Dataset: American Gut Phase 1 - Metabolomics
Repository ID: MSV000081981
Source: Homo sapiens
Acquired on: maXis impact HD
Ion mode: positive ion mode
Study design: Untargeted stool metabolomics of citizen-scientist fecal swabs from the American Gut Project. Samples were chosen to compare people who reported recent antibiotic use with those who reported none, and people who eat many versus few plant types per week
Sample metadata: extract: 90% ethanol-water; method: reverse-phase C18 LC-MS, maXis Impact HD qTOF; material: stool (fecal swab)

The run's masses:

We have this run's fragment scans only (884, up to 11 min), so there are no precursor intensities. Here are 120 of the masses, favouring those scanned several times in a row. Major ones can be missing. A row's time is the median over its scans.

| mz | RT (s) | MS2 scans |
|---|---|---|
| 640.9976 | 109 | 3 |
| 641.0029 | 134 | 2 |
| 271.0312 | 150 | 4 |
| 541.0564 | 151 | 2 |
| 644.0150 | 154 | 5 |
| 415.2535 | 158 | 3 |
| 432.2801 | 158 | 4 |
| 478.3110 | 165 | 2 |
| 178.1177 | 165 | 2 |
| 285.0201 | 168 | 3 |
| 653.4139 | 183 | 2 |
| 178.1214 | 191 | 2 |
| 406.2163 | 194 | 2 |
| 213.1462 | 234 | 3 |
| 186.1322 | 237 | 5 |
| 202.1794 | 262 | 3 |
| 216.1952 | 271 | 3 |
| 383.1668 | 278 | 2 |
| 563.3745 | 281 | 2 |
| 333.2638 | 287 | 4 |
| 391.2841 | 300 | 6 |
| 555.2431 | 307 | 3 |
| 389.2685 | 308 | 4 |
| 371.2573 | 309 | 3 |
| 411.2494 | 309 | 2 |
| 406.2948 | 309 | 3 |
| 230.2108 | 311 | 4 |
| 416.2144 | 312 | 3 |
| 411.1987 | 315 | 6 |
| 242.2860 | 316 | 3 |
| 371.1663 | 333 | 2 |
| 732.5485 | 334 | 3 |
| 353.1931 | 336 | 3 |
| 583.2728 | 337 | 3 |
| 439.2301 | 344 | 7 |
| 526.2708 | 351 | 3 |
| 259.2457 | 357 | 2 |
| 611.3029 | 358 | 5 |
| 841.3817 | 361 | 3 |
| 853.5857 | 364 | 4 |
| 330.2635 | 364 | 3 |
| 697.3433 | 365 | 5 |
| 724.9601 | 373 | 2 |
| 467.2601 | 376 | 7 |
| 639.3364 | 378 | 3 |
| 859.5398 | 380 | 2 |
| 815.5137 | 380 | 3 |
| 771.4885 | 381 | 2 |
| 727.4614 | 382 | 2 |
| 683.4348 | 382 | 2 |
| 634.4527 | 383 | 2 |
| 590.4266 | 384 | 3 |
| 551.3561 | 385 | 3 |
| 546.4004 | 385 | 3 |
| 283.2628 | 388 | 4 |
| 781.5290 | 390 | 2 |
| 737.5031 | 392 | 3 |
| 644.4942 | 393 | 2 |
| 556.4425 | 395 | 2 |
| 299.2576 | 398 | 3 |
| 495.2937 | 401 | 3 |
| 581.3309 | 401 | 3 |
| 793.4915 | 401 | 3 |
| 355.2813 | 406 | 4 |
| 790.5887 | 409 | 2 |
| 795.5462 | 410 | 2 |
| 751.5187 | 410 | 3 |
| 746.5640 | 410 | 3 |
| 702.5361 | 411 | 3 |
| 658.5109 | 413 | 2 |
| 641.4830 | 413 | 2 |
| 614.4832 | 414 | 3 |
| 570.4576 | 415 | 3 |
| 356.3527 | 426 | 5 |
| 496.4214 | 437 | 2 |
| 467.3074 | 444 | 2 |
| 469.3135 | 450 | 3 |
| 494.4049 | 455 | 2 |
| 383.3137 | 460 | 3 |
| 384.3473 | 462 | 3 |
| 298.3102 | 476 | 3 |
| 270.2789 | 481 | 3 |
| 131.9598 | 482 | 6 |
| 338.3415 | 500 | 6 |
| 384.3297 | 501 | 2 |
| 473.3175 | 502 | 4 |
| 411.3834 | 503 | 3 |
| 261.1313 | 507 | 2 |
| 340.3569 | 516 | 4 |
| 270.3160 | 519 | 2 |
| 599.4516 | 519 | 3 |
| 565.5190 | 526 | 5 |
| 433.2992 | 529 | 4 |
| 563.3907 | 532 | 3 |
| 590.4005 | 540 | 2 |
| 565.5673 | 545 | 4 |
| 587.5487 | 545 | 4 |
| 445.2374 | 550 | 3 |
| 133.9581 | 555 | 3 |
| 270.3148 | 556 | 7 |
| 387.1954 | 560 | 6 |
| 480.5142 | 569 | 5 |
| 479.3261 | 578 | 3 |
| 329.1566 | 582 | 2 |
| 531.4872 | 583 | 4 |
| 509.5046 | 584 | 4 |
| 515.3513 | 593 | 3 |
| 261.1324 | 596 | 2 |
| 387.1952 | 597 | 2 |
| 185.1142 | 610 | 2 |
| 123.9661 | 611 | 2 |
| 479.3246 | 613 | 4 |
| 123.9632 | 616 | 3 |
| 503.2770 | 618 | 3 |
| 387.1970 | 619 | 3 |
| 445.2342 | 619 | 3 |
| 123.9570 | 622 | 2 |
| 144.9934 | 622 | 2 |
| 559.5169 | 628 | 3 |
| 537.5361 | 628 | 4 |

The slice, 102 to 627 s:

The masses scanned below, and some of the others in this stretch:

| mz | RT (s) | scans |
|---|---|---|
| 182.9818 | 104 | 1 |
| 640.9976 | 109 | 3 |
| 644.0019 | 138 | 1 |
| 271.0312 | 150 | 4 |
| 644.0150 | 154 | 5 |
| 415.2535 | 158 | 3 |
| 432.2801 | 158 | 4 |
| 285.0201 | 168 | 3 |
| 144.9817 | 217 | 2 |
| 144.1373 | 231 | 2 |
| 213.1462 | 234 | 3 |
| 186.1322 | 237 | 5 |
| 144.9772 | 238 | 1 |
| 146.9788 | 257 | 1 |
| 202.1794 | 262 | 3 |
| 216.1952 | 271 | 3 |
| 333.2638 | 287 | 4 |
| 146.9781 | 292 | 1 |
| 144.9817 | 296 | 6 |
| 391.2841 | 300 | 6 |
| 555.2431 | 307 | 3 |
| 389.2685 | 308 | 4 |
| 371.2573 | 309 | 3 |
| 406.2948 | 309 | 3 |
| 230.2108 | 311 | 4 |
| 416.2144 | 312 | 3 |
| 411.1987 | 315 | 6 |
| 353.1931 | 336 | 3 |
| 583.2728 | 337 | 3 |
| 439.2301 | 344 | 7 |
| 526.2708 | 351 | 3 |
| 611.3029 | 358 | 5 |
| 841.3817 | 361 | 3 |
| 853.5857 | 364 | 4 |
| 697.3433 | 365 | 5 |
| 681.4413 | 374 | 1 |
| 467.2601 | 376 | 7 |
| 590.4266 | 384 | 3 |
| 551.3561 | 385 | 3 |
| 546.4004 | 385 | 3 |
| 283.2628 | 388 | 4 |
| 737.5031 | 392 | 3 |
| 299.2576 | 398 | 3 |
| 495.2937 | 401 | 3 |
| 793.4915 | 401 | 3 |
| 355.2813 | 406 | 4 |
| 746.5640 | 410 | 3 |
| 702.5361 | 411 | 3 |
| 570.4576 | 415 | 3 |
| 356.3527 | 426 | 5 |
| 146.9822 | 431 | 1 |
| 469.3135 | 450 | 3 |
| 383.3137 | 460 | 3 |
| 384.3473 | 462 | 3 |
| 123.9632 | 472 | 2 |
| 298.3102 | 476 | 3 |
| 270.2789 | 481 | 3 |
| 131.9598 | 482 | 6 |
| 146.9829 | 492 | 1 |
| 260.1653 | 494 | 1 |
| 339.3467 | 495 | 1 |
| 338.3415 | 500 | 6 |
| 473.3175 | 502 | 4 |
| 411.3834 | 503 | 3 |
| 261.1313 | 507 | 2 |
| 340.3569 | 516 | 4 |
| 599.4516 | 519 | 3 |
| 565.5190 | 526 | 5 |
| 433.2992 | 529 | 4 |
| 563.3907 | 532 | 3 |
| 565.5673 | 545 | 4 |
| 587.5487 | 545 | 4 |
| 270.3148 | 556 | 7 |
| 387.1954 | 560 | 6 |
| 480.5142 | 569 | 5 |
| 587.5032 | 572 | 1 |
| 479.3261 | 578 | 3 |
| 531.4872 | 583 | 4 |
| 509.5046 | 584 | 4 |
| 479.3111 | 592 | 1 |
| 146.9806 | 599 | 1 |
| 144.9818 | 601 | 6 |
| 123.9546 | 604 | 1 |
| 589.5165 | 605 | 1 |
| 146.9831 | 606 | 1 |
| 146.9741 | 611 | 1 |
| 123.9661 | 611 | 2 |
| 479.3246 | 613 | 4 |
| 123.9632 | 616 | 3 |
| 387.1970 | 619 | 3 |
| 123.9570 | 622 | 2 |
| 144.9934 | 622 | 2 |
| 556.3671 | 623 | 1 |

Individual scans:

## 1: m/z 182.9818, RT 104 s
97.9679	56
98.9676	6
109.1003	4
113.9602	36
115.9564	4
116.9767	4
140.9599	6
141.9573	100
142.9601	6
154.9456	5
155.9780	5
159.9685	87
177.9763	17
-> Reads as inorganic or metal-containing ion.

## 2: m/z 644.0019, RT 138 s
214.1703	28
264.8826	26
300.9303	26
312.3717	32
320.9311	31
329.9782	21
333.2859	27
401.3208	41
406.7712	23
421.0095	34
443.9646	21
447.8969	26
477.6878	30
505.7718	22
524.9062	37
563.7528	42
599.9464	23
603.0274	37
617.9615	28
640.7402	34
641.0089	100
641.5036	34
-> Reads as inorganic or metal-containing ion.

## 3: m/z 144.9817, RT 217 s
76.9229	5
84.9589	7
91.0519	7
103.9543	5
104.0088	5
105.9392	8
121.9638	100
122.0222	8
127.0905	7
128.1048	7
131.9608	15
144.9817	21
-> Reads as inorganic or metal-containing ion.

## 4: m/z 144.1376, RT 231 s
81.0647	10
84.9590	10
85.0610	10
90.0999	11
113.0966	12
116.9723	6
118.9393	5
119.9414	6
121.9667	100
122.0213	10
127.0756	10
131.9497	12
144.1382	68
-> Best ion formula, uncertain: C8H18NO+. This scan alone may not settle the call. Some main peaks are unassigned, so the spectrum may be mixed.

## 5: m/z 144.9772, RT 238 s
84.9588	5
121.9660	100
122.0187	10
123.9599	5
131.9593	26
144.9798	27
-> Reads as inorganic or metal-containing ion.

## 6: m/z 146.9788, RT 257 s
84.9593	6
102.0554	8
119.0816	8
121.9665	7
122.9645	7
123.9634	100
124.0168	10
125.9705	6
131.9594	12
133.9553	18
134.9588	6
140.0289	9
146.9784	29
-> Reads as inorganic or metal-containing ion.

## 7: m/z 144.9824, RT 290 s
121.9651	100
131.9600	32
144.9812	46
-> Reads as inorganic or metal-containing ion.

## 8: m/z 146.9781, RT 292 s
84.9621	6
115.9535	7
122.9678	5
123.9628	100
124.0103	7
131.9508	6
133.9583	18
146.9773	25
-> Reads as inorganic or metal-containing ion.

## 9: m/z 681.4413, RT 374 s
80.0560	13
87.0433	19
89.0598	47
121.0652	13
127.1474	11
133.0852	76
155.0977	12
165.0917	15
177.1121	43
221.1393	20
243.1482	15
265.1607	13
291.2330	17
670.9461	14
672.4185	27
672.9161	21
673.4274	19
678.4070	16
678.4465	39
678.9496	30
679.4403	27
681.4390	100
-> Low-mass fragments fit 127.1474 C9H19+, 121.0652 C8H9O+, 89.0598 C4H9O2+, 87.0433 C4H7O2+. No formula scored well. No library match.

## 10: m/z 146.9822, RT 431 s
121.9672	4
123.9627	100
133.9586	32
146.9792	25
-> Reads as inorganic or metal-containing ion.

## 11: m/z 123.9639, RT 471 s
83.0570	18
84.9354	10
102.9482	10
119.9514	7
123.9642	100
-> Reads as inorganic or metal-containing ion.

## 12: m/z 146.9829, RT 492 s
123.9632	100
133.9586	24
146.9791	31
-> Reads as inorganic or metal-containing ion.

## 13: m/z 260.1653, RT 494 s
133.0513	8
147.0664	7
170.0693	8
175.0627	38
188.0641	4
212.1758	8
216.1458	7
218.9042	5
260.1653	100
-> [M+H]+ of C16H21NO2, probably 2-heptyl-3-hydroxy-4(1H)-Quinolone, CCCCCCCc1nc2ccccc2c(O)c1O. Class: Quinolines and derivatives.
Peak assignments:
  133.0513: C8H7NO+•
  175.0627: C10H9NO2+•
  260.1653: C16H22NO2+ precursor
Structure candidates for C16H21NO2 [M+H]+, most likely first:
  2-heptyl-3-hydroxy-4(1H)-Quinolone, CCCCCCCc1nc2ccccc2c(O)c1O 80%
  something else 20%

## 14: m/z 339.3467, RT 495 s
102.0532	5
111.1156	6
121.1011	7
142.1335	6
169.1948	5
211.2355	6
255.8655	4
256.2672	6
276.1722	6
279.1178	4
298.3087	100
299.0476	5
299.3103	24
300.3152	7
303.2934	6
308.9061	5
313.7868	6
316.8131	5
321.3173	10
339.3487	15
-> Low-mass fragments fit 121.1011 C9H13+, 111.1156 C8H15+. No formula scored well. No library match.

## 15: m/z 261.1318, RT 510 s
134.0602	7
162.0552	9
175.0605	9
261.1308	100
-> Best ion formula, uncertain: C11H18N4NaO2+.
Peak assignments:
  134.0602: C8H8NO+ (C3H10N3NaO lost)
  162.0552: C9H8NO2+
  261.1308: C11H18N4NaO2+ precursor

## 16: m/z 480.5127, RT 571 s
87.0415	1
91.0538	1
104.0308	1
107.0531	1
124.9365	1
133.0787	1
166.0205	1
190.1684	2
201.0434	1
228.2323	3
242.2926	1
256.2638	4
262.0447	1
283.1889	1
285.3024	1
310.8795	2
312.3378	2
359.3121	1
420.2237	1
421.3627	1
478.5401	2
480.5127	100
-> Best ion formula, uncertain: C32H66NO+.

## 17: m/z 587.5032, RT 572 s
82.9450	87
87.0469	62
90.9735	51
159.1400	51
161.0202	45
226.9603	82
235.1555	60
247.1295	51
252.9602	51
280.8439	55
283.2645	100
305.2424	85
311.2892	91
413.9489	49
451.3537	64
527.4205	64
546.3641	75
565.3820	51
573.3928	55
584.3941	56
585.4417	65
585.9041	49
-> Ion formula C36H68NaO4+; adduct and structure open. This ion alone may not settle the call.

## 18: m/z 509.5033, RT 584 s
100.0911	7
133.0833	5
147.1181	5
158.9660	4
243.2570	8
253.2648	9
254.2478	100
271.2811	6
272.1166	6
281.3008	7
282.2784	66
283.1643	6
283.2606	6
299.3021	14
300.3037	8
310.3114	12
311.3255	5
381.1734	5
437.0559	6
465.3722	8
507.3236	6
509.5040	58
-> Best ion formula, uncertain: C32H65N2O2+.
Peak assignments:
  253.2648: C16H33N2+
  254.2478: C16H32NO+
  282.2784: C18H36NO+
  310.3114: C20H40NO+ (C12H25NO lost)
  509.5040: C32H65N2O2+ precursor

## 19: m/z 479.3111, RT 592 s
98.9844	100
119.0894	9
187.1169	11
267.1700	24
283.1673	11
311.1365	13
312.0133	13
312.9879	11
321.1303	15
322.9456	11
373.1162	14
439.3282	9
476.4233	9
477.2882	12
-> Best ion formula, uncertain: C24H48O7P+. This scan alone may not settle the call.
Peak assignments:
  98.9844: H4O4P+
  267.1700: C12H28O4P+
  283.1673: C12H28O5P+ (C12H20O2 lost)

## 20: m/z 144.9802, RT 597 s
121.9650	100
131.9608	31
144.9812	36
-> Reads as inorganic or metal-containing ion.

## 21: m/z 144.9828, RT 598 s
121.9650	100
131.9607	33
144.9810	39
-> Reads as inorganic or metal-containing ion.

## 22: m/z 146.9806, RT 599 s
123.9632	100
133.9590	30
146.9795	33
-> Reads as inorganic or metal-containing ion.

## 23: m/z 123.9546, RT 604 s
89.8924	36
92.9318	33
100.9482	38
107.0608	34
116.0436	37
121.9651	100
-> Reads as inorganic or metal-containing ion.

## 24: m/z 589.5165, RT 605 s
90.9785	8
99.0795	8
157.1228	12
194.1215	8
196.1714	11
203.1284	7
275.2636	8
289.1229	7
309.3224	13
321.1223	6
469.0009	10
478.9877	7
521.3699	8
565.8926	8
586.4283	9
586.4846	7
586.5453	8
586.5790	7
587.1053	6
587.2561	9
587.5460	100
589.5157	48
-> Best ion formula, uncertain: C36H70NaO4+. This ion alone may not settle the call.

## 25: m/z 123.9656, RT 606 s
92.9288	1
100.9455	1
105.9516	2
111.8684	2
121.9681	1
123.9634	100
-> Reads as inorganic or metal-containing ion.

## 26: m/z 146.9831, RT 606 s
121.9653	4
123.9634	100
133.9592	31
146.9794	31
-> Reads as inorganic or metal-containing ion.

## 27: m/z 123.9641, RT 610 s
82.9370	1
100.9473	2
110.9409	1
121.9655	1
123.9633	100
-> Reads as inorganic or metal-containing ion. This scan alone may not settle the call.

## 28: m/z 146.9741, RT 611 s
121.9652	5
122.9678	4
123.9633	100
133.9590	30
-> Reads as inorganic or metal-containing ion.

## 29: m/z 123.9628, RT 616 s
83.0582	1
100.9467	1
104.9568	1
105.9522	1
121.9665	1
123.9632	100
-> Reads as inorganic or metal-containing ion.

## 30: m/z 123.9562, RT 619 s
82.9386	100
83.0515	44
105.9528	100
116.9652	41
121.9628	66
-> Reads as inorganic or metal-containing ion.

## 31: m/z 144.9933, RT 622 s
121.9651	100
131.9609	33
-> Reads as inorganic or metal-containing ion.

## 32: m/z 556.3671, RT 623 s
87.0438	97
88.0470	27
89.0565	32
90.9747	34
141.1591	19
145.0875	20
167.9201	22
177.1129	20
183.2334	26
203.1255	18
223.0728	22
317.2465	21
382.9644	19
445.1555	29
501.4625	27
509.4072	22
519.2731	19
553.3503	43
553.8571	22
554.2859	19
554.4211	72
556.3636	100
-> Low-mass fragments fit 87.0438 C4H7O2+. No formula scored well. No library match.

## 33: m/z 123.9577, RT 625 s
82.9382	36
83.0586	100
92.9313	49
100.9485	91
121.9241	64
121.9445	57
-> Reads as inorganic or metal-containing ion.

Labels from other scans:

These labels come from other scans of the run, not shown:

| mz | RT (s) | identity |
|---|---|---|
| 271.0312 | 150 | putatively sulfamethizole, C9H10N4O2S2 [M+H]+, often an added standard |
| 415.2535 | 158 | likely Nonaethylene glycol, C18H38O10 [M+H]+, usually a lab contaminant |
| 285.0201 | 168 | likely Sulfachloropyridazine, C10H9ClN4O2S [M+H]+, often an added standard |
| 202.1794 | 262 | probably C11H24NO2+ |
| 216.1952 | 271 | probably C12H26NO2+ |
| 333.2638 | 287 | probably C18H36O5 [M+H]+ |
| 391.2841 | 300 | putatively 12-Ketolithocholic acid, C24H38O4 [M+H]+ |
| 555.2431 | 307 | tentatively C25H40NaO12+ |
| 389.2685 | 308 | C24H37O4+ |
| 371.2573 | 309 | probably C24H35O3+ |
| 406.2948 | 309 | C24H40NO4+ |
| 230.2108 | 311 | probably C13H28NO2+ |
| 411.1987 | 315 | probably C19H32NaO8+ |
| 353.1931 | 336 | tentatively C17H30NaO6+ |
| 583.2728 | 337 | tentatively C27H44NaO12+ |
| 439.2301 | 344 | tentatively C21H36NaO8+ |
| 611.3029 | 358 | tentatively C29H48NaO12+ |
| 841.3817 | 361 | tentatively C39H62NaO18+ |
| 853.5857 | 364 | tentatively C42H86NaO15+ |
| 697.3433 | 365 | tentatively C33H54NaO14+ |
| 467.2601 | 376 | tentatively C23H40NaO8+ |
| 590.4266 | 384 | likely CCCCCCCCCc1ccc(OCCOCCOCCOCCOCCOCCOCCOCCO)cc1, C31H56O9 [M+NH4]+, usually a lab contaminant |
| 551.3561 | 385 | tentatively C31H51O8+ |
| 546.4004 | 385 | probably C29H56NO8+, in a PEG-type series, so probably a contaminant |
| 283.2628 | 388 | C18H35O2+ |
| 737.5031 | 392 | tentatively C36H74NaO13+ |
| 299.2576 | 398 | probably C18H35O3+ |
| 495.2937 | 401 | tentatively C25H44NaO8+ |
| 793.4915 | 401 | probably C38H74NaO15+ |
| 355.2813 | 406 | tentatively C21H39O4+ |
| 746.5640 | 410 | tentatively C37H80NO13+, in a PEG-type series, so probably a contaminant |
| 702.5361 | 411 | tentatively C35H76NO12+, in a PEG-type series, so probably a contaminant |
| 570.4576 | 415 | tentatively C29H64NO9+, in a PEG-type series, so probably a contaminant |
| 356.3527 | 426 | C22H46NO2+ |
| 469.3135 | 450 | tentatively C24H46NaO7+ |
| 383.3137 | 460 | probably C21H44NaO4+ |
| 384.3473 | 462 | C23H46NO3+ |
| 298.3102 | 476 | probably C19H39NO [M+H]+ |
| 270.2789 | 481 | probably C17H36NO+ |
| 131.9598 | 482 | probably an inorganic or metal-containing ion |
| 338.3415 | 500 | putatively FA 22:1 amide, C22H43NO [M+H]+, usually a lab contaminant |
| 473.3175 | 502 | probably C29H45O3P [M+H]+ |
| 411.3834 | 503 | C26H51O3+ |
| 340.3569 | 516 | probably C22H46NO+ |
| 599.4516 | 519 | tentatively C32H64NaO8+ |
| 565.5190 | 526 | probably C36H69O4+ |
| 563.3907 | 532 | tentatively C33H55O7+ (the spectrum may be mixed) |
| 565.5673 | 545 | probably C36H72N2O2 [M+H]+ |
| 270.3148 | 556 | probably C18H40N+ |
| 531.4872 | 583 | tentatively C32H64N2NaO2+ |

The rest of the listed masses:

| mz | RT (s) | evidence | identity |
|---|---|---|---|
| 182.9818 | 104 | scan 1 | probably an inorganic or metal-containing ion |
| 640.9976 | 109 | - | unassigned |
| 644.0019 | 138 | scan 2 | probably an inorganic or metal-containing ion |
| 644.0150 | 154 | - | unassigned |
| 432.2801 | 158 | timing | probably [M+NH4]+ of the molecule that gives 415.2535 (likely Nonaethylene glycol), usually a lab contaminant |
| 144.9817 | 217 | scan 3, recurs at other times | probably an inorganic or metal-containing ion (perhaps background, or a peak's tail) |
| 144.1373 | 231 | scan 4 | tentatively C8H18NO+ (the spectrum may be mixed) |
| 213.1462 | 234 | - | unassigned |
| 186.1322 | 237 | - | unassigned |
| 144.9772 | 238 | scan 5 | probably an inorganic or metal-containing ion |
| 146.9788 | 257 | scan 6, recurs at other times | probably an inorganic or metal-containing ion (perhaps background, or a peak's tail) |
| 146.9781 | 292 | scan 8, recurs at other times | probably an inorganic or metal-containing ion (perhaps background, or a peak's tail) |
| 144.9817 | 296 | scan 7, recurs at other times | probably an inorganic or metal-containing ion (perhaps background, or a peak's tail) |
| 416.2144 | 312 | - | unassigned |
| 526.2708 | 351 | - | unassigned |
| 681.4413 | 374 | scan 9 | unassigned |
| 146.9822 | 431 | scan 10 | probably an inorganic or metal-containing ion |
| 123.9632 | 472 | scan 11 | probably an inorganic or metal-containing ion |
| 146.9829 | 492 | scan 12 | probably an inorganic or metal-containing ion |
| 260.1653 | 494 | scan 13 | likely 2-heptyl-3-hydroxy-4(1H)-Quinolone, C16H21NO2 [M+H]+ |
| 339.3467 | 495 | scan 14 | unassigned |
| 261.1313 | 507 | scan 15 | tentatively C11H18N4NaO2+ |
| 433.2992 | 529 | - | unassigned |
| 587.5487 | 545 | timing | probably [M+Na]+ of the molecule that gives 565.5673 (C36H72N2O2) |
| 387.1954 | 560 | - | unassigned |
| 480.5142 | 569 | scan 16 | tentatively C32H66NO+ |
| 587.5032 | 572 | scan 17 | probably C36H68NaO4+ |
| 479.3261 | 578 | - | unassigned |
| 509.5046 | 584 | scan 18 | tentatively C32H65N2O2+ |
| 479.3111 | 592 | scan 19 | tentatively C24H48O7P+ |
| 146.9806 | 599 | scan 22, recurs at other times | probably an inorganic or metal-containing ion (perhaps background, or a peak's tail) |
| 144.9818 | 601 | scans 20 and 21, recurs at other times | probably an inorganic or metal-containing ion (perhaps background, or a peak's tail) |
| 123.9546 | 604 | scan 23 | probably an inorganic or metal-containing ion |
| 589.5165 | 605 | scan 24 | tentatively C36H70NaO4+ |
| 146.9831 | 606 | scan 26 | probably an inorganic or metal-containing ion |
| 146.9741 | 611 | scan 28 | probably an inorganic or metal-containing ion |
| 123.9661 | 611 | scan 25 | probably an inorganic or metal-containing ion |
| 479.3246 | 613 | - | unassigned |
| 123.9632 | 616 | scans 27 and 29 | probably an inorganic or metal-containing ion |
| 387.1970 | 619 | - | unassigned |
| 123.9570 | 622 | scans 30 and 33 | probably an inorganic or metal-containing ion |
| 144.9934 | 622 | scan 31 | probably an inorganic or metal-containing ion |
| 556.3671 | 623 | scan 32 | unassigned |

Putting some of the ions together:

- At 158 s, 2 masses probably come from one molecule, likely Nonaethylene glycol (C18H38O10), usually a lab contaminant: 415.2535 [M+H]+ and 432.2801 [M+NH4]+.
- At 545 s, 2 masses probably come from one molecule, C36H72N2O2: 565.5673 [M+H]+ and 587.5487 [M+Na]+.